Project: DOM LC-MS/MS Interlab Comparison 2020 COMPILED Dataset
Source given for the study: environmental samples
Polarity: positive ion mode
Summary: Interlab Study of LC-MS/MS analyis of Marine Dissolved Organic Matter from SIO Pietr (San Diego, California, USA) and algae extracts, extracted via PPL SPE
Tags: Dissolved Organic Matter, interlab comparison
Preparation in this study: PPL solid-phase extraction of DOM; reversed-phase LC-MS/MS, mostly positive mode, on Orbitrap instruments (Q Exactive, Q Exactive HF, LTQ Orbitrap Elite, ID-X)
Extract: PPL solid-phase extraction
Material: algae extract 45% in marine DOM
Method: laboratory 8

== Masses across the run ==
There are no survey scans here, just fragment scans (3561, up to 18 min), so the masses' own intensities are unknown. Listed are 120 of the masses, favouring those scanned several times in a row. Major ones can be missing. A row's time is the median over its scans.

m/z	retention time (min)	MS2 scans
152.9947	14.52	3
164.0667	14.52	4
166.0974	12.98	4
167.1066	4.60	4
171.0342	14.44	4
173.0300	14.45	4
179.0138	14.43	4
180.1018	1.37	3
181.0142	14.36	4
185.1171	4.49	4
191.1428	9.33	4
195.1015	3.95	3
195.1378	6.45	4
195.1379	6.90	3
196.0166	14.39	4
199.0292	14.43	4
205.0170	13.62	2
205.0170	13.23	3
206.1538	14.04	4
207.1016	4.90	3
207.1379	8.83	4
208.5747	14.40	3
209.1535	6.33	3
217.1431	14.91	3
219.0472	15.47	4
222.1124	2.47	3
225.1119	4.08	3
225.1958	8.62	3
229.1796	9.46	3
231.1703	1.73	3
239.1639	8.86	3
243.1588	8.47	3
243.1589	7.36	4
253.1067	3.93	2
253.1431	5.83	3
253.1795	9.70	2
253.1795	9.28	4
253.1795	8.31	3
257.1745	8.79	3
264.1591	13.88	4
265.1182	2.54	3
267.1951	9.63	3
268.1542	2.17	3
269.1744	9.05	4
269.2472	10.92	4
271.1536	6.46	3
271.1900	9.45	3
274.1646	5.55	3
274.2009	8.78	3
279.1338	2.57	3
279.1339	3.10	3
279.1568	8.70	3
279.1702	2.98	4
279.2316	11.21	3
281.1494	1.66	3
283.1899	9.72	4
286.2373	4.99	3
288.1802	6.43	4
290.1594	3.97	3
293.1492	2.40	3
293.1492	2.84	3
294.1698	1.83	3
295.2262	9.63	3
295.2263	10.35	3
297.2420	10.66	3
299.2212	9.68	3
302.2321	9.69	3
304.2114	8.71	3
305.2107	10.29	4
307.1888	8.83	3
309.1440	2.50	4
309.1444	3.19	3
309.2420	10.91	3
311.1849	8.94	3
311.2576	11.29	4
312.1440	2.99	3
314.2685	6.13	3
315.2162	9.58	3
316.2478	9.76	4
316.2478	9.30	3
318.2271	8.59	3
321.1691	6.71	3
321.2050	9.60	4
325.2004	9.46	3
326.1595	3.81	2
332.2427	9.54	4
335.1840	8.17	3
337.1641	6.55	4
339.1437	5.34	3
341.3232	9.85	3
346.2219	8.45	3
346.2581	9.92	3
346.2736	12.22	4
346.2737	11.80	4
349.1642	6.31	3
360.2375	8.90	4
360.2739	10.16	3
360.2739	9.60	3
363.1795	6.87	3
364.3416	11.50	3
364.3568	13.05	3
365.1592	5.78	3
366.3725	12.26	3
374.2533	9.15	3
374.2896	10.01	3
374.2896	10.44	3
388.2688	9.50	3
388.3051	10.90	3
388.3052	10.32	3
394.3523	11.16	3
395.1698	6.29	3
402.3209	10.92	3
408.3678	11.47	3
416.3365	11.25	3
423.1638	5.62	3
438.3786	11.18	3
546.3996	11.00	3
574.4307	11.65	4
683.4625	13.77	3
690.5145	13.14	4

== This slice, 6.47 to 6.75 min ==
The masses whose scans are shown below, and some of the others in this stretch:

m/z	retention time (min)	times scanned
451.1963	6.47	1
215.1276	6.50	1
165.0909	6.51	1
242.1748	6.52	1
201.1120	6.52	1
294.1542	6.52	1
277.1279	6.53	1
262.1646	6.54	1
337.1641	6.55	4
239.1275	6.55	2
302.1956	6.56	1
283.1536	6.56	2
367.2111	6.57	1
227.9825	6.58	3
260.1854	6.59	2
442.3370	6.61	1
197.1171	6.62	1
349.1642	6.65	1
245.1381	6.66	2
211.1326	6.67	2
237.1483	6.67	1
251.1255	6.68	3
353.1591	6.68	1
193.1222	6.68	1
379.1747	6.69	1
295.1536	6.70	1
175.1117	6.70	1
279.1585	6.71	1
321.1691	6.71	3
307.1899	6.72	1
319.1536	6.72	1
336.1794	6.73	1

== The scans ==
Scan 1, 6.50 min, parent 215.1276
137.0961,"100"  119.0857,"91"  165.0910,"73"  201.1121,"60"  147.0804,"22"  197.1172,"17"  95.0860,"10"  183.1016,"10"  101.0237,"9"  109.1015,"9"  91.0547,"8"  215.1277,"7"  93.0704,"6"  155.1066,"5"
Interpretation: Likely formula C11H18O4 ([M+H]+, ion C11H19O4+).
Structure candidates for C11H18O4 [M+H]+, most likely first: 3-cyclohexyl-4-methoxy-4-oxobutanoic acid, COC(=O)C(CC(=O)O)C1CCCCC1 (8%) | 2-(cyclohexylmethyl)-3-methoxy-3-oxopropanoic acid, COC(=O)C(CC1CCCCC1)C(=O)O (4%) | something else (88%)
Peak assignments: 91.0547 C7H7+ | 93.0704 C7H9+ | 95.0860 C7H11+ | 101.0237 C4H5O3+ | 109.1015 C8H13+ | 119.0857 C9H11+ | 137.0961 C9H13O+ (C2H6O3 lost) | 147.0804 C10H11O+ | 155.1066 C9H15O2+ (C2H4O2 lost) | 165.0910 C10H13O2+ | 183.1016 C10H15O3+ (CH4O lost) | 197.1172 C11H17O3+ (H2O lost) | 201.1121 C10H17O4+ (CH2 lost) | 215.1277 precursor

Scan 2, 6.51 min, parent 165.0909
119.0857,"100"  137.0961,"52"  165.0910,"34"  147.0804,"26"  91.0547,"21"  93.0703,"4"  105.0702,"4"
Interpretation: Ion formula C10H13O2+; adduct and structure open.
Peak assignments: 91.0547 C7H7+ (C3H6O2 lost) | 93.0703 C7H9+ (C3H4O2 lost) | 105.0702 C8H9+ (C2H4O2 lost) | 119.0857 C9H11+ (CH2O2 lost) | 137.0961 C9H13O+ (CO lost) | 147.0804 C10H11O+ (H2O lost) | 165.0910 precursor

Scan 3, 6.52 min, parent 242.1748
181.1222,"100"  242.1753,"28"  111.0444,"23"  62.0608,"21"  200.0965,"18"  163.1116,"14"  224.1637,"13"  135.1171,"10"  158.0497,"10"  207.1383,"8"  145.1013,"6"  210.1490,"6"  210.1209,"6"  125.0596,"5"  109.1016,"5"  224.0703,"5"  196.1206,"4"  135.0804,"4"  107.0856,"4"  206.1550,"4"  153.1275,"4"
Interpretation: Ion formula C13H24NO3+; adduct and structure open.
Peak assignments: 62.0608 C2H8NO+ | 107.0856 C8H11+ | 109.1016 C8H13+ | 111.0444 C6H7O2+ | 125.0596 C7H9O2+ | 135.1171 C10H15+ | 145.1013 C11H13+ | 153.1275 C10H17O+ (C3H7NO2 lost) | 163.1116 C11H15O+ | 181.1222 C11H17O2+ (C2H7NO lost) | 206.1550 C13H20NO+ (2 H2O lost) | 207.1383 C13H19O2+ (H2O + NH3 lost) | 210.1490 C12H20NO2+ (CH4O lost) | 242.1753 precursor

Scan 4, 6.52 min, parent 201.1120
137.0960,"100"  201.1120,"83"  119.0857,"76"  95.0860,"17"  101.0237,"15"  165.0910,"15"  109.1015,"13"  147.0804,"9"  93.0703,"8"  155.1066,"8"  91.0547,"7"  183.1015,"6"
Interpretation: Ion formula C10H17O4+; adduct and structure open.
Peak assignments: 91.0547 C7H7+ | 93.0703 C7H9+ | 95.0860 C7H11+ | 101.0237 C4H5O3+ | 109.1015 C8H13+ (C2H4O4 lost) | 119.0857 C9H11+ | 137.0960 C9H13O+ (CH2O2 + H2O lost) | 147.0804 C10H11O+ (3 H2O lost) | 155.1066 C9H15O2+ (CH2O2 lost) | 165.0910 C10H13O2+ (2 H2O lost) | 183.1015 C10H15O3+ (H2O lost) | 201.1120 precursor

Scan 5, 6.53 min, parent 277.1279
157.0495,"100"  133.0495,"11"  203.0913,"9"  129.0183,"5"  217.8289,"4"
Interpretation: Putatively Triethyl citrate (C12H20O7, [M+H]+): CCOC(=O)CC(O)(CC(=O)OCC)C(=O)OCC.
Peak assignments: 129.0183 C5H5O4+ | 133.0495 C5H9O4+ | 157.0495 C7H9O4+ | 203.0913 C9H15O5+ (C3H6O2 lost)

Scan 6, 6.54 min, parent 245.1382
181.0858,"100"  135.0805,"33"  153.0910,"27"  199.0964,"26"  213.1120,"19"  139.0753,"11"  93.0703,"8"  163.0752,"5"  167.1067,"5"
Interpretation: Likely formula C12H20O5 ([M+H]+, ion C12H21O5+).
Peak assignments: 93.0703 C7H9+ | 135.0805 C9H11O+ | 139.0753 C8H11O2+ | 153.0910 C9H13O2+ (C3H8O3 lost) | 163.0752 C10H11O2+ | 167.1067 C10H15O2+ (C2H6O3 lost) | 181.0858 C10H13O3+ | 199.0964 C10H15O4+ (C2H6O lost) | 213.1120 C11H17O4+ (CH4O lost)

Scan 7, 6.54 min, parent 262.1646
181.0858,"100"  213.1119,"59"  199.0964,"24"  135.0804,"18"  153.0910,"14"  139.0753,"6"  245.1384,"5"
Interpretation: Ion formula C12H24NO5+; adduct and structure open.
Peak assignments: 135.0804 C9H11O+ | 139.0753 C8H11O2+ | 153.0910 C9H13O2+ | 181.0858 C10H13O3+ | 199.0964 C10H15O4+ | 213.1119 C11H17O4+ | 245.1384 C12H21O5+ (NH3 lost)

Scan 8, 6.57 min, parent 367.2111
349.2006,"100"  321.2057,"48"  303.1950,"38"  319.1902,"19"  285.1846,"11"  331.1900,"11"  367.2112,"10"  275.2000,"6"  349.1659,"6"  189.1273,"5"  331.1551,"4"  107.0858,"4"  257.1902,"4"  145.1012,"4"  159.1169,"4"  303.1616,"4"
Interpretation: Likely formula C20H30O6 ([M+H]+, ion C20H31O6+).
Peak assignments: 107.0858 C8H11+ | 145.1012 C11H13+ | 159.1169 C12H15+ | 189.1273 C13H17O+ | 257.1902 C18H25O+ | 275.2000 C18H27O2+ (C2H4O4 lost) | 285.1846 C19H25O2+ | 303.1950 C19H27O3+ (CH2O2 + H2O lost) | 319.1902 C19H27O4+ (CH4O2 lost) | 321.2057 C19H29O4+ (CH2O2 lost) | 331.1900 C20H27O4+ (2 H2O lost) | 349.2006 C20H29O5+ (H2O lost) | 367.2112 precursor

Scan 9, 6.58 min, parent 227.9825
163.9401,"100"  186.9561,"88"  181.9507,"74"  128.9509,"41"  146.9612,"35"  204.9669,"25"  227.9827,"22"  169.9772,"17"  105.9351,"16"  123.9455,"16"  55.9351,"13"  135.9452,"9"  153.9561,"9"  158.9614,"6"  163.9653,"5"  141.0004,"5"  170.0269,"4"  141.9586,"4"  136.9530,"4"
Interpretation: Likely inorganic or metal-containing ion.

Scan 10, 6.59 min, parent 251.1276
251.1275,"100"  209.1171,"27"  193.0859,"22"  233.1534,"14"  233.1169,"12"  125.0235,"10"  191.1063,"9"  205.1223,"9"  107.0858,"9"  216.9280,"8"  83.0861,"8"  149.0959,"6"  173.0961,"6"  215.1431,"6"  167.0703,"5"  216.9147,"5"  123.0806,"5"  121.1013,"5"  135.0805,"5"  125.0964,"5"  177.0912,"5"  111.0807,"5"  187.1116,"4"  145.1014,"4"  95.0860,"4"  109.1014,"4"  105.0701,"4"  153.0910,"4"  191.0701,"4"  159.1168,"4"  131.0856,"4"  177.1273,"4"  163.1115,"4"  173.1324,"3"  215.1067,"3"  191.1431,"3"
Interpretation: Ion formula C14H19O4+; adduct and structure open.
Peak assignments: 83.0861 C6H11+ | 95.0860 C7H11+ | 105.0701 C8H9+ | 107.0858 C8H11+ | 109.1014 C8H13+ | 111.0807 C7H11O+ | 121.1013 C9H13+ | 123.0806 C8H11O+ | 125.0235 C6H5O3+ | 125.0964 C8H13O+ | 131.0856 C10H11+ | 135.0805 C9H11O+ | 145.1014 C11H13+ | 149.0959 C10H13O+ | 153.0910 C9H13O2+ (C5H6O2 lost) | 159.1168 C12H15+ (C2H4O4 lost) | 163.1115 C11H15O+ (C3H4O3 lost) | 167.0703 C9H11O3+ (C5H8O lost) | 173.0961 C12H13O+ (C2H6O3 lost) | 173.1324 C13H17+ (CH2O4 lost) | 177.0912 C11H13O2+ (C3H6O2 lost) | 177.1273 C12H17O+ (C2H2O3 lost) | 187.1116 C13H15O+ (CH2O2 + H2O lost) | 191.0701 C11H11O3+ (C3H8O lost) | 191.1063 C12H15O2+ (C2H4O2 lost) | 193.0859 C11H13O3+ (C3H6O lost) | 205.1223 C13H17O2+ (CH2O2 lost) | 209.1171 C12H17O3+ (C2H2O lost) | 215.1067 C14H15O2+ (2 H2O lost) | 233.1169 C14H17O3+ (H2O lost) | 251.1275 precursor

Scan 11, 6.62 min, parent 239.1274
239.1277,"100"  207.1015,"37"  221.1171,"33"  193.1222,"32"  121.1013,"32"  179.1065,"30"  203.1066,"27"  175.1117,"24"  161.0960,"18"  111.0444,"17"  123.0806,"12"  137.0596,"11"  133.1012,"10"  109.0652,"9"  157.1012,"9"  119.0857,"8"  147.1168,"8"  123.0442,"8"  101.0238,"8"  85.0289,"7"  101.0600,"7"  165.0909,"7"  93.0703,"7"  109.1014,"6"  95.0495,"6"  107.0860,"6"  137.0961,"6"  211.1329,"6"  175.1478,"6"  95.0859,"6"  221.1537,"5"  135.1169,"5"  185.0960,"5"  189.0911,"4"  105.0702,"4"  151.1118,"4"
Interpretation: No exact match. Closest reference: artemisinin, CC1CCC2C(C)C(=O)OC3OC4(C)CCC1C32OO4 ([M+H-H2O]+ 265.1434), shifted by -26.0157 (-C2H2). That gives C13H19O4+. The link is tentative.
Peak assignments: 93.0703 C7H9+ | 95.0495 C6H7O+ | 95.0859 C7H11+ | 105.0702 C8H9+ | 107.0860 C8H11+ | 109.0652 C7H9O+ | 119.0857 C9H11+ | 121.1013 C9H13+ | 123.0806 C8H11O+ | 133.1012 C10H13+ | 137.0961 C9H13O+ | 147.1168 C11H15+ (C2H4O4 lost) | 151.1118 C10H15O+ (C3H4O3 lost) | 157.1012 C12H13+ | 161.0960 C11H13O+ (C2H6O3 lost) | 165.0909 C10H13O2+ (C3H6O2 lost) | 175.1117 C12H15O+ (CH2O2 + H2O lost) | 179.1065 C11H15O2+ (C2H4O2 lost) | 185.0960 C13H13O+ (3 H2O lost) | 189.0911 C12H13O2+ | 193.1222 C12H17O2+ (CH2O2 lost) | 203.1066 C13H15O2+ (2 H2O lost) | 207.1015 C12H15O3+ (CH4O lost) | 211.1329 C12H19O3+ (CO lost) | 221.1171 C13H17O3+ (H2O lost) | 239.1277 precursor

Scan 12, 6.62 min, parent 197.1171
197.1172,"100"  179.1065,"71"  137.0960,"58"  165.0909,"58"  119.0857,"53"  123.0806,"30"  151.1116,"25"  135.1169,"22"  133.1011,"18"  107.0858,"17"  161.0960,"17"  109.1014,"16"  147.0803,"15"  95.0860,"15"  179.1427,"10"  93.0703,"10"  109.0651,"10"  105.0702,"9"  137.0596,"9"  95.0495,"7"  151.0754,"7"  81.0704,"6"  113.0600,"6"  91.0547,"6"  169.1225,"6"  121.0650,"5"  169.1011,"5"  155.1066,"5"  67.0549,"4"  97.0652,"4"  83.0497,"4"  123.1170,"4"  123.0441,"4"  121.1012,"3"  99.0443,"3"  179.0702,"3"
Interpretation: Ion formula C11H17O3+; adduct and structure open.
Peak assignments: 67.0549 C5H7+ | 81.0704 C6H9+ | 83.0497 C5H7O+ | 91.0547 C7H7+ | 93.0703 C7H9+ | 95.0495 C6H7O+ | 95.0860 C7H11+ | 97.0652 C6H9O+ | 99.0443 C5H7O2+ (C6H10O lost) | 105.0702 C8H9+ (C3H8O3 lost) | 107.0858 C8H11+ (C3H6O3 lost) | 109.0651 C7H9O+ (C4H8O2 lost) | 109.1014 C8H13+ (C3H4O3 lost) | 113.0600 C6H9O2+ (C5H8O lost) | 119.0857 C9H11+ (C2H6O3 lost) | 121.0650 C8H9O+ (C3H8O2 lost) | 121.1012 C9H13+ (C2H4O3 lost) | 123.0441 C7H7O2+ (C4H10O lost) | 123.0806 C8H11O+ (C3H6O2 lost) | 123.1170 C9H15+ (C2H2O3 lost) | 133.1011 C10H13+ (CH2O2 + H2O lost) | 135.1169 C10H15+ (CH2O3 lost) | 137.0596 C8H9O2+ (C3H8O lost) | 137.0960 C9H13O+ (C2H4O2 lost) | 147.0803 C10H11O+ | 151.0754 C9H11O2+ (C2H6O lost) | 151.1116 C10H15O+ (CH2O2 lost) | 155.1066 C9H15O2+ (C2H2O lost) | 161.0960 C11H13O+ (2 H2O lost) | 165.0909 C10H13O2+ (CH4O lost) | 169.1225 C10H17O2+ (CO lost) | 179.1065 C11H15O2+ (H2O lost) | 197.1172 precursor

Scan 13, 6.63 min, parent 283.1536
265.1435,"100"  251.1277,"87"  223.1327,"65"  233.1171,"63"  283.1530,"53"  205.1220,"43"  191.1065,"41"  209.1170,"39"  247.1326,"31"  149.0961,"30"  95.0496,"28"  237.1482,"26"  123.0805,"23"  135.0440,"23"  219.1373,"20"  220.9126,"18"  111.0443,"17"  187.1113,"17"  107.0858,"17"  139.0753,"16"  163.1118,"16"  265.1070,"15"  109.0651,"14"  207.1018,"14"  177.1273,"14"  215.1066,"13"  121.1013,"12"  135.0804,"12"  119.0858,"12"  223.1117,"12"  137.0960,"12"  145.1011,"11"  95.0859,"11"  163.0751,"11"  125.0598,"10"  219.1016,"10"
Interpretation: Likely formula C15H22O5 ([M+H]+, ion C15H23O5+).
Peak assignments: 95.0496 C6H7O+ | 95.0859 C7H11+ | 107.0858 C8H11+ | 109.0651 C7H9O+ | 111.0443 C6H7O2+ | 119.0858 C9H11+ | 121.1013 C9H13+ | 123.0805 C8H11O+ | 125.0598 C7H9O2+ | 135.0440 C8H7O2+ | 135.0804 C9H11O+ | 137.0960 C9H13O+ | 139.0753 C8H11O2+ | 145.1011 C11H13+ | 149.0961 C10H13O+ | 163.0751 C10H11O2+ | 163.1118 C11H15O+ | 177.1273 C12H17O+ | 187.1113 C13H15O+ | 191.1065 C12H15O2+ (C3H8O3 lost) | 205.1220 C13H17O2+ (C2H6O3 lost) | 207.1018 C12H15O3+ (C3H8O2 lost) | 209.1170 C12H17O3+ (C3H6O2 lost) | 215.1066 C14H15O2+ | 219.1016 C13H15O3+ | 219.1373 C14H19O2+ (CH2O2 + H2O lost) | 223.1327 C13H19O3+ (C2H4O2 lost) | 233.1171 C14H17O3+ | 237.1482 C14H21O3+ (CH2O2 lost) | 247.1326 C15H19O3+ (2 H2O lost) | 251.1277 C14H19O4+ (CH4O lost) | 265.1435 C15H21O4+ (H2O lost) | 283.1530 precursor

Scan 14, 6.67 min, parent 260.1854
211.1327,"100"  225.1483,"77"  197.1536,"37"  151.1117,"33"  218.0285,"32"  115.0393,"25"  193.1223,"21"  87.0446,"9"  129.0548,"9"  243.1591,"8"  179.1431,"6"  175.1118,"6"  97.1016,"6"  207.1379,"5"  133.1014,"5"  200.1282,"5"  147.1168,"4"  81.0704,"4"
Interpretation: Ion formula C13H26NO4+; adduct and structure open.
Peak assignments: 81.0704 C6H9+ | 87.0446 C4H7O2+ | 97.1016 C7H13+ | 115.0393 C5H7O3+ | 129.0548 C6H9O3+ | 133.1014 C10H13+ | 147.1168 C11H15+ | 151.1117 C10H15O+ | 175.1118 C12H15O+ | 179.1431 C12H19O+ | 193.1223 C12H17O2+ | 197.1536 C12H21O2+ (CH5NO2 lost) | 200.1282 C10H18NO3+ (C3H8O lost) | 207.1379 C13H19O2+ (2 H2O + NH3 lost) | 211.1327 C12H19O3+ | 225.1483 C13H21O3+ (H2O + NH3 lost) | 243.1591 C13H23O4+ (NH3 lost)

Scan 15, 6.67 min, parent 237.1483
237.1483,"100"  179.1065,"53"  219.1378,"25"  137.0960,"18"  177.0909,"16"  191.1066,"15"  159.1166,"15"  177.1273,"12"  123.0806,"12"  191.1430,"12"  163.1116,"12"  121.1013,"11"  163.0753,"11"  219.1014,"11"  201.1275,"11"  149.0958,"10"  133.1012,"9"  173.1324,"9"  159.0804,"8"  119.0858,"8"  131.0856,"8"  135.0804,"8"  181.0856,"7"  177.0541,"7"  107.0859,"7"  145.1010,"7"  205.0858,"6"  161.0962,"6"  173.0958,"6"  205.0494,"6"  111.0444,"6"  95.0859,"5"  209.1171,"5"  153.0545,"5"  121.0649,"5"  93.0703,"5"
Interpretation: Level 3: related to the [M+H-H2O]+ ion of Walleminone, C=C1CC(O)C(O)C(C)C(=O)CC2C1CC2(C)C, with +O -CH2 (+1.9793 Da). That gives C14H21O3+. The scaffold is a hypothesis.
Peak assignments: 93.0703 C7H9+ | 95.0859 C7H11+ | 107.0859 C8H11+ | 111.0444 C6H7O2+ | 119.0858 C9H11+ | 121.0649 C8H9O+ | 121.1013 C9H13+ | 123.0806 C8H11O+ | 131.0856 C10H11+ | 133.1012 C10H13+ | 135.0804 C9H11O+ | 137.0960 C9H13O+ | 145.1010 C11H13+ (C3H8O3 lost) | 149.0958 C10H13O+ (C4H8O2 lost) | 159.0804 C11H11O+ | 159.1166 C12H15+ (C2H6O3 lost) | 161.0962 C11H13O+ (C3H8O2 lost) | 163.0753 C10H11O2+ (C4H10O lost) | 163.1116 C11H15O+ (C3H6O2 lost) | 173.0958 C12H13O+ | 173.1324 C13H17+ (CH2O2 + H2O lost) | 177.0909 C11H13O2+ (C3H8O lost) | 177.1273 C12H17O+ (C2H4O2 lost) | 179.1065 C11H15O2+ (C3H6O lost) | 181.0856 C10H13O3+ (C4H8 lost) | 191.1430 C13H19O+ (CH2O2 lost) | 201.1275 C14H17O+ (2 H2O lost) | 219.1378 C14H19O2+ (H2O lost) | 237.1483 precursor

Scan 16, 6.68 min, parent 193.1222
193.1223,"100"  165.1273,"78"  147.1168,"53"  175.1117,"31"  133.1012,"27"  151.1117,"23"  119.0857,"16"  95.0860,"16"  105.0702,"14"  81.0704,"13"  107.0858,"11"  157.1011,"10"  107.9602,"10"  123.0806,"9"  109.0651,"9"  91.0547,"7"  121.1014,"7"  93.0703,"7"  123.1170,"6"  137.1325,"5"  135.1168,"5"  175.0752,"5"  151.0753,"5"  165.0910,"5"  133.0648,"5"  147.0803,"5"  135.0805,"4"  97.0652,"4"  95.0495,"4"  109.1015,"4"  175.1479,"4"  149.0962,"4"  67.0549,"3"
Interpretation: Ion formula C12H17O2+; adduct and structure open.
Peak assignments: 67.0549 C5H7+ | 81.0704 C6H9+ | 91.0547 C7H7+ | 93.0703 C7H9+ | 95.0495 C6H7O+ (C6H10O lost) | 95.0860 C7H11+ (C5H6O2 lost) | 97.0652 C6H9O+ (C6H8O lost) | 105.0702 C8H9+ (C4H8O2 lost) | 107.0858 C8H11+ (C4H6O2 lost) | 109.0651 C7H9O+ (C5H8O lost) | 109.1015 C8H13+ (C4H4O2 lost) | 119.0857 C9H11+ (C3H6O2 lost) | 121.1014 C9H13+ (C3H4O2 lost) | 123.0806 C8H11O+ (C4H6O lost) | 123.1170 C9H15+ (C3H2O2 lost) | 133.0648 C9H9O+ (C3H8O lost) | 133.1012 C10H13+ (C2H4O2 lost) | 135.0805 C9H11O+ (C3H6O lost) | 135.1168 C10H15+ (C2H2O2 lost) | 137.1325 C10H17+ (C2O2 lost) | 147.0803 C10H11O+ (C2H6O lost) | 147.1168 C11H15+ (CH2O2 lost) | 149.0962 C10H13O+ (C2H4O lost) | 151.0753 C9H11O2+ (C3H6 lost) | 151.1117 C10H15O+ (C2H2O lost) | 157.1011 C12H13+ (2 H2O lost) | 165.0910 C10H13O2+ (C2H4 lost) | 165.1273 C11H17O+ (CO lost) | 175.1117 C12H15O+ (H2O lost) | 193.1223 precursor

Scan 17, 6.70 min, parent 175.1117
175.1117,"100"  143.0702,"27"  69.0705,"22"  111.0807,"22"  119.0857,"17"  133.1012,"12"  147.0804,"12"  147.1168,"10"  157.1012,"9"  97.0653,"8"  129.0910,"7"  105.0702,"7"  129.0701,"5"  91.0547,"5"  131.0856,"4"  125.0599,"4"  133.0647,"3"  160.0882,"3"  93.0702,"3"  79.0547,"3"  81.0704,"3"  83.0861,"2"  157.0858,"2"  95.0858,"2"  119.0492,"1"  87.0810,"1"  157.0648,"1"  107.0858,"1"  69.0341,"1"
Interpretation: Ion formula C12H15O+; adduct and structure open. May be an in-source fragment.
Peak assignments: 69.0341 C4H5O+ | 69.0705 C5H9+ | 79.0547 C6H7+ (C6H8O lost) | 81.0704 C6H9+ (C6H6O lost) | 83.0861 C6H11+ (C6H4O lost) | 87.0810 C5H11O+ (C7H4 lost) | 91.0547 C7H7+ (C5H8O lost) | 93.0702 C7H9+ (C5H6O lost) | 95.0858 C7H11+ (C5H4O lost) | 97.0653 C6H9O+ (C6H6 lost) | 105.0702 C8H9+ (C4H6O lost) | 107.0858 C8H11+ (C4H4O lost) | 111.0807 C7H11O+ (C5H4 lost) | 119.0492 C8H7O+ (C4H8 lost) | 119.0857 C9H11+ (C3H4O lost) | 129.0701 C10H9+ (C2H6O lost) | 131.0856 C10H11+ (C2H4O lost) | 133.0647 C9H9O+ (C3H6 lost) | 133.1012 C10H13+ (C2H2O lost) | 147.0804 C10H11O+ (C2H4 lost) | 147.1168 C11H15+ (CO lost) | 157.1012 C12H13+ (H2O lost) | 160.0882 C11H12O+• | 175.1117 precursor

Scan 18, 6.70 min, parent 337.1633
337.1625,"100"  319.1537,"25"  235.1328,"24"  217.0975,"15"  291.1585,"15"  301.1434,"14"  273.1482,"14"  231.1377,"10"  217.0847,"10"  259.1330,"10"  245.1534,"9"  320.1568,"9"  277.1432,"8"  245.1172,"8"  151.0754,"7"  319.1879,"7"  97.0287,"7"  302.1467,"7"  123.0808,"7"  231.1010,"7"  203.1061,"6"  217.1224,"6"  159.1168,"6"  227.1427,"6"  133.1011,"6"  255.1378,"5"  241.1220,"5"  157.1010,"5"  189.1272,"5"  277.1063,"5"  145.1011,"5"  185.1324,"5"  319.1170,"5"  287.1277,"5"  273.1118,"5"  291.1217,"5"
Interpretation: Precursor loses H2O to 319.1537, 2 H2O to 301.1434, CH2O2 to 291.1585, CH2O2 + H2O to 273.1482. Low-mass fragments fit 159.1168 C12H15+, 157.1010 C12H13+, 145.1011 C11H13+, 133.1011 C10H13+, 123.0808 C8H11O+, 97.0287 C5H5O2+.

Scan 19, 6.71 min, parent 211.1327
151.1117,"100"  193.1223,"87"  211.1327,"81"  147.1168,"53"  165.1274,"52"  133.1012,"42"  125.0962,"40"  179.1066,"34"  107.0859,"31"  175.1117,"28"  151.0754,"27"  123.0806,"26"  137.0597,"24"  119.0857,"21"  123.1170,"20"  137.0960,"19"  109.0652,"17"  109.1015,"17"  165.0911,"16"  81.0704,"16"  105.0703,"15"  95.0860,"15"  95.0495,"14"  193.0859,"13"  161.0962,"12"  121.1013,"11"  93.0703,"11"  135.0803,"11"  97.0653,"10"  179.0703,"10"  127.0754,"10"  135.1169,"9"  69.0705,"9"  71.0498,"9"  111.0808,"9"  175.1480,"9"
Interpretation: Ion formula C12H19O3+; adduct and structure open.
Peak assignments: 69.0705 C5H9+ | 71.0498 C4H7O+ | 81.0704 C6H9+ | 93.0703 C7H9+ | 95.0495 C6H7O+ | 95.0860 C7H11+ | 97.0653 C6H9O+ | 105.0703 C8H9+ | 107.0859 C8H11+ | 109.0652 C7H9O+ | 109.1015 C8H13+ | 111.0808 C7H11O+ | 119.0857 C9H11+ (C3H8O3 lost) | 121.1013 C9H13+ (C3H6O3 lost) | 123.0806 C8H11O+ (C4H8O2 lost) | 123.1170 C9H15+ (C3H4O3 lost) | 125.0962 C8H13O+ (C4H6O2 lost) | 127.0754 C7H11O2+ (C5H8O lost) | 133.1012 C10H13+ (C2H6O3 lost) | 135.0803 C9H11O+ (C3H8O2 lost) | 135.1169 C10H15+ (C2H4O3 lost) | 137.0597 C8H9O2+ (C4H10O lost) | 137.0960 C9H13O+ (C3H6O2 lost) | 147.1168 C11H15+ (CH2O2 + H2O lost) | 151.0754 C9H11O2+ (C3H8O lost) | 151.1117 C10H15O+ (C2H4O2 lost) | 161.0962 C11H13O+ | 165.0911 C10H13O2+ (C2H6O lost) | 165.1274 C11H17O+ (CH2O2 lost) | 175.1117 C12H15O+ (2 H2O lost) | 179.1066 C11H15O2+ (CH4O lost) | 193.1223 C12H17O2+ (H2O lost) | 211.1327 precursor

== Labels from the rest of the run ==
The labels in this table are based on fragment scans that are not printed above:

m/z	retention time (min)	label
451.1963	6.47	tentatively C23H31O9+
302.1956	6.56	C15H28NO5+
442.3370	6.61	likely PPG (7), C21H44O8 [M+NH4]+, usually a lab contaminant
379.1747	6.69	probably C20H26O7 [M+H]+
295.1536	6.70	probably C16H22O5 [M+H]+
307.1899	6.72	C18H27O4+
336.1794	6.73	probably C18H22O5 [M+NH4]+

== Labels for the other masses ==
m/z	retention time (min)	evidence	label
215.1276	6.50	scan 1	probably C11H18O4 [M+H]+
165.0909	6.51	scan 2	C10H13O2+
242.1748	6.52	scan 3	C13H24NO3+
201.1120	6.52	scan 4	C10H17O4+
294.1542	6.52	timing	probably [M+NH4]+ of the molecule that gives 277.1279 (putatively Triethyl citrate), usually a lab contaminant
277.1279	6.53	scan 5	putatively Triethyl citrate, C12H20O7 [M+H]+, usually a lab contaminant
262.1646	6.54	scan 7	C12H24NO5+
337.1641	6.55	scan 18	unknown
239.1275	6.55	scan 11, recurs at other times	C13H19O4+ (perhaps background, or a peak's tail)
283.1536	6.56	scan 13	probably C15H22O5 [M+H]+
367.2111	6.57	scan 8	probably C20H30O6 [M+H]+
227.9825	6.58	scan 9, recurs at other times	probably an inorganic or metal-containing ion (perhaps background, or a peak's tail)
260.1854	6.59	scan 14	C13H26NO4+
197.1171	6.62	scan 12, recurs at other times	C11H17O3+ (perhaps background, or a peak's tail)
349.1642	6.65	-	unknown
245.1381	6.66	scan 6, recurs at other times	probably C12H20O5 [M+H]+ (perhaps background, or a peak's tail)
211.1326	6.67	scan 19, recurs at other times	C12H19O3+ (perhaps background, or a peak's tail)
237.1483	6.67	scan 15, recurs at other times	C14H21O3+ (perhaps background, or a peak's tail)
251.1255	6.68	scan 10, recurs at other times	C14H19O4+ (perhaps background, or a peak's tail)
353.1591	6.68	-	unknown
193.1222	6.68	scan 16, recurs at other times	C12H17O2+ (perhaps background, or a peak's tail)
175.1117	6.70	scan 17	C12H15O+
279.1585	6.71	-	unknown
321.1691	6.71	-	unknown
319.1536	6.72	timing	probably [M+H]+ of the molecule that gives 336.1794 (C18H22O5)

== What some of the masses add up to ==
- At 6.53 min, 2 masses probably come from one molecule, putatively Triethyl citrate (C12H20O7), usually a lab contaminant: 277.1279 [M+H]+ and 294.1542 [M+NH4]+.
- At 6.73 min, 2 masses probably come from one molecule, C18H22O5: 336.1794 [M+NH4]+ and 319.1536 [M+H]+.